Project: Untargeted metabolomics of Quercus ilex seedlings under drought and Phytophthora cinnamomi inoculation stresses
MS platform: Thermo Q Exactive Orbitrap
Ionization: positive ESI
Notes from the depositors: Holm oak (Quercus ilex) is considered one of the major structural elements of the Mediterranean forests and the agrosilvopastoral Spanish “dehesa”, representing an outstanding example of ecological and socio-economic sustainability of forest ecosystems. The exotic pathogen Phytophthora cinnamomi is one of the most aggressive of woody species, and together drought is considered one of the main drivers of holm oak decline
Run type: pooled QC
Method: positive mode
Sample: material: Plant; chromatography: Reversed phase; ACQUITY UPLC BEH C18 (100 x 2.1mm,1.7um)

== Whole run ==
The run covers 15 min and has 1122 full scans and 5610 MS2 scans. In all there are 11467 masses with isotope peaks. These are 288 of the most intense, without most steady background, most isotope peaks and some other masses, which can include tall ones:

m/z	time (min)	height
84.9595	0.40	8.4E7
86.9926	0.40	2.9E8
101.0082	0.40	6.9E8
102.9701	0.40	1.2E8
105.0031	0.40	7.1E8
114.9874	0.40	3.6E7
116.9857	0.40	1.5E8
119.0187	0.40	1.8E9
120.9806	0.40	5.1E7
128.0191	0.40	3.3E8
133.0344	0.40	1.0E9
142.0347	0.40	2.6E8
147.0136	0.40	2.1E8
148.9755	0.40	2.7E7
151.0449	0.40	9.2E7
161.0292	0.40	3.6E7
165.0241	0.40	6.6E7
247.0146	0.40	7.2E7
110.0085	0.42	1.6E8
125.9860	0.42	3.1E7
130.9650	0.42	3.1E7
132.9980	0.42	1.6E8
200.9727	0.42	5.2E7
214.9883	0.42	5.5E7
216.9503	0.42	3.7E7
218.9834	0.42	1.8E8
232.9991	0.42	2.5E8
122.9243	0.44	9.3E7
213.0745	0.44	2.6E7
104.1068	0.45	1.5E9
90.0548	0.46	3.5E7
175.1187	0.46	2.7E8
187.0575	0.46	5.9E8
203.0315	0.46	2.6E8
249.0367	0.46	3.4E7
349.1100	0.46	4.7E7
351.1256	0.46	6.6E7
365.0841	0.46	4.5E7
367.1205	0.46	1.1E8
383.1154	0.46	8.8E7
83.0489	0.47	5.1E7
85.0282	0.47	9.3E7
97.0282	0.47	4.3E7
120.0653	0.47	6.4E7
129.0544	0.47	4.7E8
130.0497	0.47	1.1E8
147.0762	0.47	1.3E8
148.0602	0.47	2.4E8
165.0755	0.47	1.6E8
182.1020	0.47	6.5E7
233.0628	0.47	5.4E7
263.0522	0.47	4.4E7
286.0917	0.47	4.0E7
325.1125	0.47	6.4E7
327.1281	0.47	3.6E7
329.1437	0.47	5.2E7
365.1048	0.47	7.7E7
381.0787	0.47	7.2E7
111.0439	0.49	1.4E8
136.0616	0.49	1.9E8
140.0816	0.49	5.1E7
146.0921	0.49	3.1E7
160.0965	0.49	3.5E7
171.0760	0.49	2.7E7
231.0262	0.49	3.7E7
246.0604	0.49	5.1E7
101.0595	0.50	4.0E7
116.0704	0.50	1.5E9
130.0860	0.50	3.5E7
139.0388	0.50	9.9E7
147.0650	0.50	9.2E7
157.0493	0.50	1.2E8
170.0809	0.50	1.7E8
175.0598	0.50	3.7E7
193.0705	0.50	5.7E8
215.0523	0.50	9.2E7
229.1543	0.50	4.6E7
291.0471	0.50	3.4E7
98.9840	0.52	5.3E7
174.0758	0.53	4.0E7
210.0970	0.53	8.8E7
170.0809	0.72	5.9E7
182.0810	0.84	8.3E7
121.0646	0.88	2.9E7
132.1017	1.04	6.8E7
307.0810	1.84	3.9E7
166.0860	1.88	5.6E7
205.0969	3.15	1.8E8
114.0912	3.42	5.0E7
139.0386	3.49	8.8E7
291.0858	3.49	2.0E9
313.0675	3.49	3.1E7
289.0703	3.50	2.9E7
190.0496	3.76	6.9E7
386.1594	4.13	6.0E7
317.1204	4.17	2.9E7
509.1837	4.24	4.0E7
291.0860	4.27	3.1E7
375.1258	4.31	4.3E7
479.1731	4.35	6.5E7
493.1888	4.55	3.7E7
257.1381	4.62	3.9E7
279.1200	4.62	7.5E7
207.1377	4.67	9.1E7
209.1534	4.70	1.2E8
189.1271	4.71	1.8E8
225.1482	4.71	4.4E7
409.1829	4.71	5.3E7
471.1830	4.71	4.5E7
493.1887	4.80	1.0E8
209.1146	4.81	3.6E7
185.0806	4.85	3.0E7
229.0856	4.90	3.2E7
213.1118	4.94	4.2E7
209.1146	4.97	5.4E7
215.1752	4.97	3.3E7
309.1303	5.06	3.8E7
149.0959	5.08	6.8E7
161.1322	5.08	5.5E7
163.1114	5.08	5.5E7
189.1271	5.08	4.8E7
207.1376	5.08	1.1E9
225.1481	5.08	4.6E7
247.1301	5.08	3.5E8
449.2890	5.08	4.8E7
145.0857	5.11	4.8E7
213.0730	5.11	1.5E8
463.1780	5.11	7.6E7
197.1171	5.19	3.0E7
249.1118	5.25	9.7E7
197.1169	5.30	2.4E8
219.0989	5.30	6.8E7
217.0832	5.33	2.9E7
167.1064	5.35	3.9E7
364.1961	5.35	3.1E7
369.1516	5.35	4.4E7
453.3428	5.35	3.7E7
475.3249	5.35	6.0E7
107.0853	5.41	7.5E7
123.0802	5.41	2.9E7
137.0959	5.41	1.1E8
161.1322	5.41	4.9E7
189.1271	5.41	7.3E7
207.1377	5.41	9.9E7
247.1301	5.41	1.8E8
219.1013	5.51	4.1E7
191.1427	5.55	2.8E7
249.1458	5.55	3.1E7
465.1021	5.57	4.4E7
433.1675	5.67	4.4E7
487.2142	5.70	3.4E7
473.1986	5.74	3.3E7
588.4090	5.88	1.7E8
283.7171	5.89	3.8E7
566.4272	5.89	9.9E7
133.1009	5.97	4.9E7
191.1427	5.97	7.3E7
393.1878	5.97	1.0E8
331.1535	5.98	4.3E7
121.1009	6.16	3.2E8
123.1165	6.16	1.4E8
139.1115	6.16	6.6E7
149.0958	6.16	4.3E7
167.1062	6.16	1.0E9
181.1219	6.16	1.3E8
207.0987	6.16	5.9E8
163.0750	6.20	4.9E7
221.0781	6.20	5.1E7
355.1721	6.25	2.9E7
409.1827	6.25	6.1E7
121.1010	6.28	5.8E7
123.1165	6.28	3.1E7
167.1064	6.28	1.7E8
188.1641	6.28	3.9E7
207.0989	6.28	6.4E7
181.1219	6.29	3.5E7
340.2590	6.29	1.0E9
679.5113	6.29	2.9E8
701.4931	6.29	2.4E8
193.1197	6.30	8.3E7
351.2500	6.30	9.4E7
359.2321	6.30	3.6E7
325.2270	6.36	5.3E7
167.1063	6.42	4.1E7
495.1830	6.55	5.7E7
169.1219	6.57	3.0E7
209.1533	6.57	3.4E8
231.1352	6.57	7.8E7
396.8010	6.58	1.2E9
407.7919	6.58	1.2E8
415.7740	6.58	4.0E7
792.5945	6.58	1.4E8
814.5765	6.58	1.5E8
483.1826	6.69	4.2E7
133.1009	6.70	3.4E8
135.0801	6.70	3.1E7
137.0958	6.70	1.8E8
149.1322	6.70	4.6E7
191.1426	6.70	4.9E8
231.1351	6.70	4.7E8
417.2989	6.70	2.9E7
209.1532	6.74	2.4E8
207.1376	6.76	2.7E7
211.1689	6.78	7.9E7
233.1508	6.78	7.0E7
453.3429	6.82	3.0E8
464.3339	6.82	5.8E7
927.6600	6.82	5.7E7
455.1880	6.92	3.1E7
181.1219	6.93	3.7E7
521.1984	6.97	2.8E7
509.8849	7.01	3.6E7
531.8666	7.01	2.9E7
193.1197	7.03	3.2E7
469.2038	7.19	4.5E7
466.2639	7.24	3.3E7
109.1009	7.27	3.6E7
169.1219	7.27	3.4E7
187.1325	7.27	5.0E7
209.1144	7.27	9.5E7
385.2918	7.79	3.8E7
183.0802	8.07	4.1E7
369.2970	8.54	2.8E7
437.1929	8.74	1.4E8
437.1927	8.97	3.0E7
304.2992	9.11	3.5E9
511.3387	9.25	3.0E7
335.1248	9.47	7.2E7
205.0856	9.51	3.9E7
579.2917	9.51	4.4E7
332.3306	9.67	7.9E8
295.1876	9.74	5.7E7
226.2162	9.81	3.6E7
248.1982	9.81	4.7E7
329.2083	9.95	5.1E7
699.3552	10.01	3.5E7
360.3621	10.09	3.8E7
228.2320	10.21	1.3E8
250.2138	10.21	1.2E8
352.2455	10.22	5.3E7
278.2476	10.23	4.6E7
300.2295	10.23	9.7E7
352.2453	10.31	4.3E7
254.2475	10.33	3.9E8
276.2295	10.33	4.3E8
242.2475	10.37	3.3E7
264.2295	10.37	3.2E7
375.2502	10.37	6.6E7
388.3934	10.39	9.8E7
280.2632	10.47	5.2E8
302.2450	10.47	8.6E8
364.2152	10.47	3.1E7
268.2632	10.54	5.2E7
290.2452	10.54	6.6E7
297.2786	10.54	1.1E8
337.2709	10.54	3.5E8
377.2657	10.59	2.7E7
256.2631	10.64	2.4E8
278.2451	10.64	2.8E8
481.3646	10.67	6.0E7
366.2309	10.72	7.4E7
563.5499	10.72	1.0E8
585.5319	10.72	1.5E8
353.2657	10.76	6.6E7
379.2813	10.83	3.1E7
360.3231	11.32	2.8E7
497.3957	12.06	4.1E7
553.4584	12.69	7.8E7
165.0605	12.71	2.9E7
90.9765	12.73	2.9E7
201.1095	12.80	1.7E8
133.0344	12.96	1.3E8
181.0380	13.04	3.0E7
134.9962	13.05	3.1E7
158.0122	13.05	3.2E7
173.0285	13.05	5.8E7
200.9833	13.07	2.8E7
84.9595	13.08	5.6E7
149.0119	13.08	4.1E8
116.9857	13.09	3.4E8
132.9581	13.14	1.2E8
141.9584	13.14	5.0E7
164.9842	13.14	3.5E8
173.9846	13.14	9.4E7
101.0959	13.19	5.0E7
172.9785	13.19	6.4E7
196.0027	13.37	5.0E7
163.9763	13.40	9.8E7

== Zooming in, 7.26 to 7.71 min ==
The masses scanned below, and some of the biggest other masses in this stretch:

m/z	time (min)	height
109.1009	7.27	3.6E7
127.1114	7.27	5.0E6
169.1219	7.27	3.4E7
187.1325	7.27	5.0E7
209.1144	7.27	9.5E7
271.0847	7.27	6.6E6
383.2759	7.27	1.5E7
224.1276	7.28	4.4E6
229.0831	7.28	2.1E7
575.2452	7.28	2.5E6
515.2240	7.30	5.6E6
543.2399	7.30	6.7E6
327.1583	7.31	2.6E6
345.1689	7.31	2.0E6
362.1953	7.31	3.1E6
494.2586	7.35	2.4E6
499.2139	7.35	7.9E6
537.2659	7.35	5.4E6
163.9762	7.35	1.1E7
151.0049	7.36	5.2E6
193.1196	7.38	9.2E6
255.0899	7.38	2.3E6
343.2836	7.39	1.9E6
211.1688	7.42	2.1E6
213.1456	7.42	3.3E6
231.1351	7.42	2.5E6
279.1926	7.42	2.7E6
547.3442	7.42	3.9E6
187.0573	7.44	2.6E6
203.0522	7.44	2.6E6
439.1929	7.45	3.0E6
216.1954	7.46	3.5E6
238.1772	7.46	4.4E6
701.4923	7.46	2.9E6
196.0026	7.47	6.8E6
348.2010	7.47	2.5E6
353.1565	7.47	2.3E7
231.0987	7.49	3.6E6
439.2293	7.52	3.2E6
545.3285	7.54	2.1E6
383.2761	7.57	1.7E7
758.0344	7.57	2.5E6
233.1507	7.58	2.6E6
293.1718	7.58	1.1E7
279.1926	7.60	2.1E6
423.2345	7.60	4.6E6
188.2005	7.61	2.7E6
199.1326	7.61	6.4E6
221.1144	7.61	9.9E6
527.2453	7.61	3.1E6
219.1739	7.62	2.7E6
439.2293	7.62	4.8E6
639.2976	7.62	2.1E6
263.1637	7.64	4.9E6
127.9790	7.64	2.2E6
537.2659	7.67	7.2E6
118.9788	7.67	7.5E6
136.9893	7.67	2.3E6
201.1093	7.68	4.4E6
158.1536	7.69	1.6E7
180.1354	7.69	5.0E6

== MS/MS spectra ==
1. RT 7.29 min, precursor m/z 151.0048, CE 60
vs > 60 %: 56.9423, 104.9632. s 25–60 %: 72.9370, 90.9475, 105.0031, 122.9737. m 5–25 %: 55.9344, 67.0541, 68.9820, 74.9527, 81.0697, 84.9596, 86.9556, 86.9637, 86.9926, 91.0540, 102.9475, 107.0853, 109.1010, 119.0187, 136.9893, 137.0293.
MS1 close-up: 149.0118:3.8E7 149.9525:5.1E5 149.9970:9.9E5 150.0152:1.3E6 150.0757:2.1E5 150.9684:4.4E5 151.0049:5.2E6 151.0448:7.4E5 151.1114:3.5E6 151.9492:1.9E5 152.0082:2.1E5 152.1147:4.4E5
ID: Likely inorganic or metal-containing ion. (p = 0.80) The spectrum may be mixed.

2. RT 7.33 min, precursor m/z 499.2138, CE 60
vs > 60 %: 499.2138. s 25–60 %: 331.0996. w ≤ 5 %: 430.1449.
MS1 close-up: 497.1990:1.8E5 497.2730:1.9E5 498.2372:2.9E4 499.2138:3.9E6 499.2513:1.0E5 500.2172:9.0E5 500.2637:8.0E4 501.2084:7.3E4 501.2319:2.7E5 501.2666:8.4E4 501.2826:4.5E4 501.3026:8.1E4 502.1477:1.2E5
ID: Ion formula probably C22H36NaO11+. (p = 0.81).
Peak formulas, by exact mass: 331.0996 C12H20NaO9+ | 499.2138 C22H36NaO11+ precursor

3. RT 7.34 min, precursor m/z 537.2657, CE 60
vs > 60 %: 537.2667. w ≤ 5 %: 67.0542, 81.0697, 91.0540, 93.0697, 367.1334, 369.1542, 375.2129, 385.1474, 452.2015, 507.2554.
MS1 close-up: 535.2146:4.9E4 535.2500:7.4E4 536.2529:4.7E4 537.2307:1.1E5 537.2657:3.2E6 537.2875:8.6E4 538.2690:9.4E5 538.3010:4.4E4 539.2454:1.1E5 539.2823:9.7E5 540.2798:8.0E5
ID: Ion formula C26H42NaO10+; adduct and structure open. (p = 0.93).
Peak formulas, by exact mass: 67.0542 C5H7+ | 81.0697 C6H9+ | 91.0540 C7H7+ | 93.0697 C7H9+ | 369.1542 C18H25O8+ | 375.2129 C20H32NaO5+ | 385.1474 C16H26NaO9+ | 452.2015 C21H33NaO9+• | 507.2554 C25H40NaO9+ loss of CH2O | 537.2667 C26H42NaO10+ precursor

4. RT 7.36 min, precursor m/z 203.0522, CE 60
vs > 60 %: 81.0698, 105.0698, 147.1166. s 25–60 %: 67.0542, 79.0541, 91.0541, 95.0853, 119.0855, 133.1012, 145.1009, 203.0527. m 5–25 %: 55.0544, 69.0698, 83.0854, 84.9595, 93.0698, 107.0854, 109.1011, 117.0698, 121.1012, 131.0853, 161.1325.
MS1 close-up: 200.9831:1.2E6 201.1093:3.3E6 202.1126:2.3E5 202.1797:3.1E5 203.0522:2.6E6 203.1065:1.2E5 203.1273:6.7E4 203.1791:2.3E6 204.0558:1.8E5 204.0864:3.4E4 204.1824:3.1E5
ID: Likely inorganic or metal-containing ion. A better scan would help confirm this. (p = 0.78) The spectrum may be mixed.

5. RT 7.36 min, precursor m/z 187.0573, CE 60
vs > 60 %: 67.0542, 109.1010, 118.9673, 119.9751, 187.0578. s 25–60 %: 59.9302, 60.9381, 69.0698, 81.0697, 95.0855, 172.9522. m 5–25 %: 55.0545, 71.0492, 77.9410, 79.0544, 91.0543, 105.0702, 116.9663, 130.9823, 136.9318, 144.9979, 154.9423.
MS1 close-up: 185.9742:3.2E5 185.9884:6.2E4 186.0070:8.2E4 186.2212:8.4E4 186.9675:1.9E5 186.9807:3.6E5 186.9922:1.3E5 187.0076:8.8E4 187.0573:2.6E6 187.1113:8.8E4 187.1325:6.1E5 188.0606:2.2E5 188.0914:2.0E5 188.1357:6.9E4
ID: Likely inorganic or metal-containing ion. (p = 0.80)

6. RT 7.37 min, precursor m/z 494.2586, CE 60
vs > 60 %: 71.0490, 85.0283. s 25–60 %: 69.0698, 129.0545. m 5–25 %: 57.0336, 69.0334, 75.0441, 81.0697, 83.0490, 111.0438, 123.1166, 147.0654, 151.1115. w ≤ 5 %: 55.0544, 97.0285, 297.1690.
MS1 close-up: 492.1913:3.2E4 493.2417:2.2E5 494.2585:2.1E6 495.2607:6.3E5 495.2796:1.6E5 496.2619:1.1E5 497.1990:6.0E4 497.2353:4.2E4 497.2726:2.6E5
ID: [M+NH4]+ of C22H36O11; a weak lead is CC(C)=CCCC(C)=CC(=O)OC1OC(COC2OC(C)C(O)C(O)C2O)C(O)C(O)C1O or something close to it. (p = 0.50).
Structure candidates for C22H36O11 [M+NH4]+, most likely first: 22% CC(C)=CCCC(C)=CC(=O)OC1OC(COC2OC(C)C(O)C(O)C2O)C(O)C(O)C1O | 78% something else
Peak formulas, by exact mass: 55.0544 C4H7+ | 57.0336 C3H5O+ | 69.0334 C4H5O+ | 69.0698 C5H9+ | 71.0490 C4H7O+ | 75.0441 C3H7O2+ | 81.0697 C6H9+ | 83.0490 C5H7O+ | 85.0283 C4H5O2+ | 111.0438 C6H7O2+ | 123.1166 C9H15+ | 129.0545 C6H9O3+ | 147.0654 C6H11O4+ | 151.1115 C10H15O+

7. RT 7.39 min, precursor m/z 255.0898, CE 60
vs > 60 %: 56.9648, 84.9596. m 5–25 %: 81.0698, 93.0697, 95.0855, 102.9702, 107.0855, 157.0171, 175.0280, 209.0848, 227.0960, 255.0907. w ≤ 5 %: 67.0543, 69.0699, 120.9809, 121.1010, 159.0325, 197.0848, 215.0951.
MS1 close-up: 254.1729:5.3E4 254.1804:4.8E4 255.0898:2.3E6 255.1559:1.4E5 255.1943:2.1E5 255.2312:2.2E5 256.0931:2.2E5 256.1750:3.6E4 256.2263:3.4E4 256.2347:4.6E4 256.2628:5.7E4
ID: Mass differences fit CO to 227.0960, CH2O2 to 209.0848. Small ions: 107.0855 C8H11+, 95.0855 C7H11+, 93.0697 C7H9+, 81.0698 C6H9+. No formula scored well. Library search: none.

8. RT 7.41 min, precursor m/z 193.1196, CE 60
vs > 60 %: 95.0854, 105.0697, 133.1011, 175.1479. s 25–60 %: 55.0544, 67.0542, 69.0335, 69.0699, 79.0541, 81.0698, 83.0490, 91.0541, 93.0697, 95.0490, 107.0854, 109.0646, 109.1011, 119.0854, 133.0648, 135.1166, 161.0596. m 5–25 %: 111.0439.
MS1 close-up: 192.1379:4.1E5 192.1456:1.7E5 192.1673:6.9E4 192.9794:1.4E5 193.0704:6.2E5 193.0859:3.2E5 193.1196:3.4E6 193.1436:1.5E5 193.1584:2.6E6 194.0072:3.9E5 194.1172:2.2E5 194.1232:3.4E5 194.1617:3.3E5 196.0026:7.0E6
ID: Ion formula C10H18NaO2+; adduct and structure open. A better scan would help confirm this. (p = 0.94) The spectrum may be mixed.
Structure candidates for C10H18O2 [M+Na]+, most likely first: 37% Sobrerol, CC1=CCC(C(C)(C)O)CC1O | 5% 2-exo-hydroxy-1,8-cineole, CC1(C)OC2(C)CCC1CC2O | 3% 1,7,7-trimethylbicyclo[2.2.1]heptane-2,3-diol, CC1(C)C2CCC1(C)C(O)C2O | 3% 2-[(1S)-4-(hydroxymethyl)cyclohex-3-en-1-yl]propan-2-ol, CC(C)(O)C1CC=C(CO)CC1 | 3% CC1(C)C2CC(O)C(C)(O)C1C2 | 49% something else
Peak formulas, by exact mass: 55.0544 C4H7+ | 67.0542 C5H7+ | 69.0335 C4H5O+ | 69.0699 C5H9+ | 79.0541 C6H7+ | 81.0698 C6H9+ | 83.0490 C5H7O+ | 91.0541 C7H7+ | 93.0697 C7H9+ | 95.0490 C6H7O+ | 95.0854 C7H11+ loss of C3H7NaO2 | 105.0697 C8H9+ | 107.0854 C8H11+ | 109.0646 C7H9O+ | 109.1011 C8H13+ loss of C2H5NaO2 | 119.0854 C9H11+ | 133.1011 C10H13+ | 135.1166 C10H15+

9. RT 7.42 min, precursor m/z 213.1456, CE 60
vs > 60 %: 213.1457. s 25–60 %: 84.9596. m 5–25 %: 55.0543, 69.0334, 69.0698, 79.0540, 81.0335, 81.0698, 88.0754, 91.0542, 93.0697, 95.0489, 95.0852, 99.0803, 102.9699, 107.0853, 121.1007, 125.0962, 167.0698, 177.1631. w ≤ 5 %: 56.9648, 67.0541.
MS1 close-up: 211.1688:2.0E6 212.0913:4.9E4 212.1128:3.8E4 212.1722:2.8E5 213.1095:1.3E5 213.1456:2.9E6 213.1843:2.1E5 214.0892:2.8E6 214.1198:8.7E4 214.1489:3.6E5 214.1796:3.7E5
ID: Ion formula probably C10H22NaO3+.

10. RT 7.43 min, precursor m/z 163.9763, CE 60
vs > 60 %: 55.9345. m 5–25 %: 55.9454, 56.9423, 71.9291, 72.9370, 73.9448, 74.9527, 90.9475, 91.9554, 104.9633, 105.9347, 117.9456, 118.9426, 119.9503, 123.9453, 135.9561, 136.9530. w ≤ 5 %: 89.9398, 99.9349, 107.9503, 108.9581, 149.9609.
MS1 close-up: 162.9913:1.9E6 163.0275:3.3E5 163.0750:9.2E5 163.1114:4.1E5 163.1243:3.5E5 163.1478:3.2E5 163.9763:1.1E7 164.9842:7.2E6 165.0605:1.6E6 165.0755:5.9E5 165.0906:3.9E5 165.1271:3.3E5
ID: Likely inorganic or metal-containing ion. (p = 0.80)

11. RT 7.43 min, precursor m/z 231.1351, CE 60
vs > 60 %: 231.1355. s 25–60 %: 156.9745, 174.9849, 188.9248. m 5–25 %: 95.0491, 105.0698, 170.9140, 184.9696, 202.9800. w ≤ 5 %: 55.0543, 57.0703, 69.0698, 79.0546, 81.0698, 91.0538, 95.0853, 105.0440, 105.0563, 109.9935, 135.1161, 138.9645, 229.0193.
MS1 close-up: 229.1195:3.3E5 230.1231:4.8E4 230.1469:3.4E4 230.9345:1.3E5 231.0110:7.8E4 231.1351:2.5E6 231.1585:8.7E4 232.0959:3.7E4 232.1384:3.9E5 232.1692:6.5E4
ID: Likely inorganic or metal-containing ion. A better scan would help confirm this. (p = 0.78)

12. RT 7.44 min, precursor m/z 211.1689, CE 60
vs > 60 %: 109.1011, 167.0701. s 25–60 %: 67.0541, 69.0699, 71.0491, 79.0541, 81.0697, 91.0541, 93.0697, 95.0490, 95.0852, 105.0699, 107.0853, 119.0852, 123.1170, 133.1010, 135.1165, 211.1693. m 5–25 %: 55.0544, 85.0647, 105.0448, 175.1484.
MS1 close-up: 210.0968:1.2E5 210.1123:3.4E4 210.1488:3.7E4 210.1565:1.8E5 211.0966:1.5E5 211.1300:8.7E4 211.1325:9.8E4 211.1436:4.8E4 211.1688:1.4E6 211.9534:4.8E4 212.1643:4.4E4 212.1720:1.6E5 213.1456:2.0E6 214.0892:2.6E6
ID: Mass differences fit 2 H2O to 175.1484. Small ions: 135.1165 C10H15+, 123.1170 C9H15+, 109.1011 C8H13+, 107.0853 C8H11+, 95.0852 C7H11+, 95.0490 C6H7O+, 93.0697 C7H9+, 85.0647 C5H9O+, 81.0697 C6H9+, 79.0541 C6H7+, 71.0491 C4H7O+, 69.0699 C5H9+, 67.0541 C5H7+, 55.0544 C4H7+. No formula scored well. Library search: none.

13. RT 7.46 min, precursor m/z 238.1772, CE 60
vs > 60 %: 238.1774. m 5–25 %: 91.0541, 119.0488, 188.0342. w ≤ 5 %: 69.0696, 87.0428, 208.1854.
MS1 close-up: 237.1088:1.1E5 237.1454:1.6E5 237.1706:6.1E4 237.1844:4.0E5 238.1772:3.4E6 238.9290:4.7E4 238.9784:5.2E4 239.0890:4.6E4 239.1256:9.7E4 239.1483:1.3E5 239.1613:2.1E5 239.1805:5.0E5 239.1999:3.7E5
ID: Ion formula C12H25NNaO2+; adduct and structure open. This ion alone may not settle the call.

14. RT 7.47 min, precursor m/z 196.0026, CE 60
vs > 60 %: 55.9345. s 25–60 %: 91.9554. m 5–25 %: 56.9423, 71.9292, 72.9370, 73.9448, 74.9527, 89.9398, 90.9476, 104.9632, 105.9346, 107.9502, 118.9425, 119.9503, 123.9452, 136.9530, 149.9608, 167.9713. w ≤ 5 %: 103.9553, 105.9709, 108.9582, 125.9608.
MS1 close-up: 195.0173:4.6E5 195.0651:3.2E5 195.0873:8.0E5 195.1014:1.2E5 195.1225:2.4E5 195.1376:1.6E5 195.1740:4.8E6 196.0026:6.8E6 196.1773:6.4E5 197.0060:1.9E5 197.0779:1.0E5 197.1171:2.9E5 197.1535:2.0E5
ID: Likely inorganic or metal-containing ion. (p = 0.80)

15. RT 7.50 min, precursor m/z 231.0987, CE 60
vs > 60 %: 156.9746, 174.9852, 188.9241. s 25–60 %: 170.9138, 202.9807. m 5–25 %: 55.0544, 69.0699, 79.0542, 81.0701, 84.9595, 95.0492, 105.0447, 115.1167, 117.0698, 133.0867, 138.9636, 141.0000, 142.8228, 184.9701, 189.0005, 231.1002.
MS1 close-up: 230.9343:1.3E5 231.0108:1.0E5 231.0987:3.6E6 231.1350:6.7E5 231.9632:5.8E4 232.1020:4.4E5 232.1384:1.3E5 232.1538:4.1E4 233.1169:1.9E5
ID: Small ions: 117.0698 C9H9+, 95.0492 C6H7O+, 81.0701 C6H9+, 79.0542 C6H7+, 69.0699 C5H9+, 55.0544 C4H7+. No formula scored well. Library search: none.

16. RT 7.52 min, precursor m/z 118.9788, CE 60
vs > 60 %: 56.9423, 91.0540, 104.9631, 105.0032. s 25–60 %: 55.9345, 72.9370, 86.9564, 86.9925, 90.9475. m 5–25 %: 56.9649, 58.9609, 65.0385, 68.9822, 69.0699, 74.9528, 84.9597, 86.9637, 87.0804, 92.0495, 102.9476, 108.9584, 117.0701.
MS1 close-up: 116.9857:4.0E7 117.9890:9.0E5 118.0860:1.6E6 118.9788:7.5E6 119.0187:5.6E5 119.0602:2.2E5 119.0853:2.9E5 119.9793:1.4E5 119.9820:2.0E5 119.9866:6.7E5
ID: Likely inorganic or metal-containing ion. (p = 0.80)

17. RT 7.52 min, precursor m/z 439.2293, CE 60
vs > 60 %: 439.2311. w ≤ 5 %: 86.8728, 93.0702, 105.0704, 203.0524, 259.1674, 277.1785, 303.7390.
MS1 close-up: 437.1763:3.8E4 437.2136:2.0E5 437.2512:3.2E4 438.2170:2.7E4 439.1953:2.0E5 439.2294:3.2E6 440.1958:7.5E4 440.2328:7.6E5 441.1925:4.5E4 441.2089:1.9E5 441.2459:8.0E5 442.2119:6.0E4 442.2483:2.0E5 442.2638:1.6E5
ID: C21H36NaO8+; most likely C21H36O8 as [M+Na]+. No structure assigned. (p = 0.87).
Peak formulas, by exact mass: 93.0702 C7H9+ | 105.0704 C8H9+ | 203.0524 C6H12NaO6+ | 259.1674 C15H24NaO2+ | 277.1785 C17H25O3+ | 439.2311 C21H36NaO8+ precursor

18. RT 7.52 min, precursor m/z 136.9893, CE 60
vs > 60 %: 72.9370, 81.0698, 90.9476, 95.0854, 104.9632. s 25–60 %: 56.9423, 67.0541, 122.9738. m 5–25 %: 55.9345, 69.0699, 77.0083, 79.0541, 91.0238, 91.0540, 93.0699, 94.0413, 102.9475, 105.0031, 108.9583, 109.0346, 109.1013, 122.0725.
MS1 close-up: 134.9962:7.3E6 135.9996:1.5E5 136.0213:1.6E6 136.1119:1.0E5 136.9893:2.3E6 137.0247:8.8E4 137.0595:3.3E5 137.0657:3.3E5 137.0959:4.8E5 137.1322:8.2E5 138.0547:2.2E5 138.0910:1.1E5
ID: Probably not a sample metabolite as such: iron adduct ion, FeC2H9O3+. (p = 0.97) The spectrum may be mixed.

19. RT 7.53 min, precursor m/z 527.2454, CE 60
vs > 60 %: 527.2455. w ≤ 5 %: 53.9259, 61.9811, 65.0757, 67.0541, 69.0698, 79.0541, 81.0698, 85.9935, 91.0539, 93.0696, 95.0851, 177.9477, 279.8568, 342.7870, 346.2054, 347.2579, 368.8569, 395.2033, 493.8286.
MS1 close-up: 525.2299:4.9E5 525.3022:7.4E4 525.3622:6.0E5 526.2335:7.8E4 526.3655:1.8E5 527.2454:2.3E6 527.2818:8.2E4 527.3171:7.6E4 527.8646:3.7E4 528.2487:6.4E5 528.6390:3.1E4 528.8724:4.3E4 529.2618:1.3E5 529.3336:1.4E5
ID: C24H40NaO11+; most likely C24H40O11 as [M+Na]+. No structure assigned. A better scan would help confirm this. (p = 0.92).
Peak formulas, by exact mass: 67.0541 C5H7+ | 69.0698 C5H9+ | 79.0541 C6H7+ | 81.0698 C6H9+ | 91.0539 C7H7+ | 93.0696 C7H9+ | 95.0851 C7H11+ | 347.2579 C22H35O3+ | 395.2033 C19H32NaO7+ | 527.2455 C24H40NaO11+ precursor

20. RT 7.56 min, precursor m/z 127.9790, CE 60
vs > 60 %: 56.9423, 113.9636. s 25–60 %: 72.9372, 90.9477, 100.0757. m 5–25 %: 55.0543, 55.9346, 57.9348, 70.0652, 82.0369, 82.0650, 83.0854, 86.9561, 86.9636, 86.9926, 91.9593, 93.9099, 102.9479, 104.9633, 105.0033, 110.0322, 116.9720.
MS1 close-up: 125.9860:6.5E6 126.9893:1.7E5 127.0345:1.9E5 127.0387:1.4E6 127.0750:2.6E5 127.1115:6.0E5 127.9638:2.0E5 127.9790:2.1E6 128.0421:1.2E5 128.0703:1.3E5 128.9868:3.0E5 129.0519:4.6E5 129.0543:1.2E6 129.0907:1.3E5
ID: No formula scored well. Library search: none.

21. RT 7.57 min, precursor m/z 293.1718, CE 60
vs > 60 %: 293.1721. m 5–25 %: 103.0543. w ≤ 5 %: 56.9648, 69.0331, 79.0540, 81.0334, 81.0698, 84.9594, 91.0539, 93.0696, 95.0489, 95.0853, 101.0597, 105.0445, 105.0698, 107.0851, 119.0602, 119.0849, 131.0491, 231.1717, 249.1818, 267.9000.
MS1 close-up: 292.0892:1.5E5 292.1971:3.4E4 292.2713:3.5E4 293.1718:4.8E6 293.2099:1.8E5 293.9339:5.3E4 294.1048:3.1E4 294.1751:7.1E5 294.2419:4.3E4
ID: C15H26NaO4+; most likely C15H26O4 as [M+Na]+. No structure assigned. This ion alone may not settle the call. (p = 0.74).
Peak formulas, by exact mass: 69.0331 C4H5O+ | 79.0540 C6H7+ | 81.0334 C5H5O+ | 81.0698 C6H9+ | 91.0539 C7H7+ | 93.0696 C7H9+ | 95.0489 C6H7O+ | 95.0853 C7H11+ | 101.0597 C5H9O2+ | 103.0543 C8H7+ | 105.0698 C8H9+ | 107.0851 C8H11+ | 119.0849 C9H11+ | 131.0491 C9H7O+ | 231.1717 C14H24NaO+ loss of CH2O3 | 249.1818 C14H26NaO2+ loss of CO2 | 293.1721 C15H26NaO4+ precursor

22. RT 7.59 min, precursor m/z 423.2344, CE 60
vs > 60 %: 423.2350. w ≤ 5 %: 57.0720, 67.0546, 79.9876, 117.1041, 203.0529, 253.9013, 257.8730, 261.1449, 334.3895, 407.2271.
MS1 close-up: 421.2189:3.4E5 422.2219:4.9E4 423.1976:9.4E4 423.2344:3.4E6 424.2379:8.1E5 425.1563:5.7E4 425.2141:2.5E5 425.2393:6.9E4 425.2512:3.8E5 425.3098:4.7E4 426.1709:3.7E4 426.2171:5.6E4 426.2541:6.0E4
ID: Ion formula probably C21H36NaO7+. A better scan would help confirm this. (p = 0.89).
Peak formulas, by exact mass: 67.0546 C5H7+ | 203.0529 C6H12NaO6+ | 261.1449 C14H22NaO3+ | 423.2350 C21H36NaO7+ precursor

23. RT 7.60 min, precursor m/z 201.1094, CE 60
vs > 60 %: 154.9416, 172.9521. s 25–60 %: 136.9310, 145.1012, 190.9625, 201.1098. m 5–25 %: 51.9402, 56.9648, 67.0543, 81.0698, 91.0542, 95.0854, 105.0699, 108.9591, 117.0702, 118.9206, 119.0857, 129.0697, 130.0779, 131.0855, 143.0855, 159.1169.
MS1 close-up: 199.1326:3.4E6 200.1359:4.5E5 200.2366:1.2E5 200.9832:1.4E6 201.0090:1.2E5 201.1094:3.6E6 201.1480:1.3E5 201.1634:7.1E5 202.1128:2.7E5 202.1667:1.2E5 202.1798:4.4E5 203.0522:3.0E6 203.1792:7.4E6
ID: Likely inorganic or metal-containing ion. (p = 0.80)

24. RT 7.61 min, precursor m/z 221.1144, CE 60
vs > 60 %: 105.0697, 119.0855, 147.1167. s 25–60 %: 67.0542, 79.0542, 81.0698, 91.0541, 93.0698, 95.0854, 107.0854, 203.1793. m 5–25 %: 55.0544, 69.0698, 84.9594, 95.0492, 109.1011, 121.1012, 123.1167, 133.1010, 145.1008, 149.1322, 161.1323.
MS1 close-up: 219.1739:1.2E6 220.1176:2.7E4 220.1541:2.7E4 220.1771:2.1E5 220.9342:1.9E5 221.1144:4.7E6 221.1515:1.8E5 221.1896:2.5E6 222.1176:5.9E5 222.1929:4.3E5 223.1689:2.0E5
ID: C11H18NaO3+; most likely C11H18O3 as [M+Na]+. No structure assigned. (p = 0.71).
Peak formulas, by exact mass: 55.0544 C4H7+ | 67.0542 C5H7+ | 69.0698 C5H9+ | 79.0542 C6H7+ | 81.0698 C6H9+ | 91.0541 C7H7+ | 93.0698 C7H9+ | 95.0492 C6H7O+ | 95.0854 C7H11+ | 105.0697 C8H9+ | 107.0854 C8H11+ | 109.1011 C8H13+ | 119.0855 C9H11+ | 121.1012 C9H13+ | 123.1167 C9H15+ loss of C2H3NaO3 | 133.1010 C10H13+ | 145.1008 C11H13+ | 147.1167 C11H15+

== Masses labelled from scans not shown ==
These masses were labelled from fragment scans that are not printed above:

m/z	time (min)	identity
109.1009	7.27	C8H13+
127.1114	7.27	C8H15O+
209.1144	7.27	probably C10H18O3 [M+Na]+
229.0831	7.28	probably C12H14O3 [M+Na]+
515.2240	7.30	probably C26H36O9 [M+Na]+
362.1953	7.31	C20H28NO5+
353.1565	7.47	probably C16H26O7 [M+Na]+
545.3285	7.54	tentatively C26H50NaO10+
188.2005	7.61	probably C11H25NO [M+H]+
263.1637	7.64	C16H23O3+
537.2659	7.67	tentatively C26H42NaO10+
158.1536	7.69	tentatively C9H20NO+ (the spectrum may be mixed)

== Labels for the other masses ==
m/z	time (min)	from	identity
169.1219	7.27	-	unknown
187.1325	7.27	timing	probably [M+H]+ of the molecule that gives 209.1144 (C10H18O3)
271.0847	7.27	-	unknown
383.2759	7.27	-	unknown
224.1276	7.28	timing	probably [M+NH4]+ of the molecule that gives 229.0831 (C12H14O3)
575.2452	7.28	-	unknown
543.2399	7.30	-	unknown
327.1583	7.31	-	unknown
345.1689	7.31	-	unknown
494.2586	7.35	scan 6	tentatively CC(C)=CCCC(C)=CC(=O)OC1OC(COC2OC(C)C(O)C(O)C2O)C(O)C(O)C1O or an isomer, C22H36O11 [M+NH4]+
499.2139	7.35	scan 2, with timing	probably [M+Na]+ of the molecule that gives 494.2586 (C22H36O11)
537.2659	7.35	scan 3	C26H42NaO10+
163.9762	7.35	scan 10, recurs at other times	probably an inorganic or metal-containing ion (perhaps background, or a peak's tail)
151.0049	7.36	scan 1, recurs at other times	probably an inorganic or metal-containing ion (perhaps background, or a peak's tail)
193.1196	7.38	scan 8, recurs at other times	probably C10H18NaO2+ (the spectrum may be mixed) (perhaps background, or a peak's tail)
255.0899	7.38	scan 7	unknown
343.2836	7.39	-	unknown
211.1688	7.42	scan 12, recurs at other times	unknown (perhaps background, or a peak's tail)
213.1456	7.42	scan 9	tentatively C10H22NaO3+
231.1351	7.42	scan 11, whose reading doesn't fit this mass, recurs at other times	unknown (perhaps background, or a peak's tail)
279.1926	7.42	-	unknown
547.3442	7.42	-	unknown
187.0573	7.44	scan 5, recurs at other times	probably an inorganic or metal-containing ion (perhaps background, or a peak's tail)
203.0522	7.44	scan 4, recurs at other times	probably an inorganic or metal-containing ion (perhaps background, or a peak's tail)
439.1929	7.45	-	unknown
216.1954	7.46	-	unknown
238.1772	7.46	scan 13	probably C12H25NNaO2+
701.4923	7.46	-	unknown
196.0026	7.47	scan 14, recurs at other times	probably an inorganic or metal-containing ion (perhaps background, or a peak's tail)
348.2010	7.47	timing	probably [M+NH4]+ of the molecule that gives 353.1565 (C16H26O7)
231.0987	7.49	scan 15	unknown
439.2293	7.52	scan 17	probably C21H36O8 [M+Na]+
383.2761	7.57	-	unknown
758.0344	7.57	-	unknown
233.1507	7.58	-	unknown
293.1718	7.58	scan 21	probably C15H26O4 [M+Na]+
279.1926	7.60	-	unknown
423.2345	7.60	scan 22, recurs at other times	tentatively C21H36NaO7+ (perhaps background, or a peak's tail)
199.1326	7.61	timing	probably [M+H]+ of the molecule that gives 221.1144 (C11H18O3)
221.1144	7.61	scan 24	probably C11H18O3 [M+Na]+
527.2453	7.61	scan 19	probably C24H40O11 [M+Na]+
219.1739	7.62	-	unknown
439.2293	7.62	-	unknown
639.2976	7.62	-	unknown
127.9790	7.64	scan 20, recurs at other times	unknown (perhaps background, or a peak's tail)
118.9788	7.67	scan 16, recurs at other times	probably an inorganic or metal-containing ion (perhaps background, or a peak's tail)
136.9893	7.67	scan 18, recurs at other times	probably an iron adduct ion (perhaps background, or a peak's tail)
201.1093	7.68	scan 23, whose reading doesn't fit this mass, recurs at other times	unknown (perhaps background, or a peak's tail)
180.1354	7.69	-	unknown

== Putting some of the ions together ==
- At 7.27 min, 2 masses probably come from one molecule, C10H18O3: 209.1144 [M+Na]+ and 187.1325 [M+H]+.
- At 7.28 min, 2 masses probably come from one molecule, C12H14O3: 229.0831 [M+Na]+ and 224.1276 [M+NH4]+.
- At 7.35 min, 2 masses probably come from one molecule, tentatively CC(C)=CCCC(C)=CC(=O)OC1OC(COC2OC(C)C(O)C(O)C2O)C(O)C(O)C1O or an isomer (C22H36O11): 494.2586 [M+NH4]+ and 499.2139 [M+Na]+.
- At 7.47 min, 2 masses probably come from one molecule, C16H26O7: 353.1565 [M+Na]+ and 348.2010 [M+NH4]+.
- At 7.61 min, 2 masses probably come from one molecule, C11H18O3: 221.1144 [M+Na]+ and 199.1326 [M+H]+.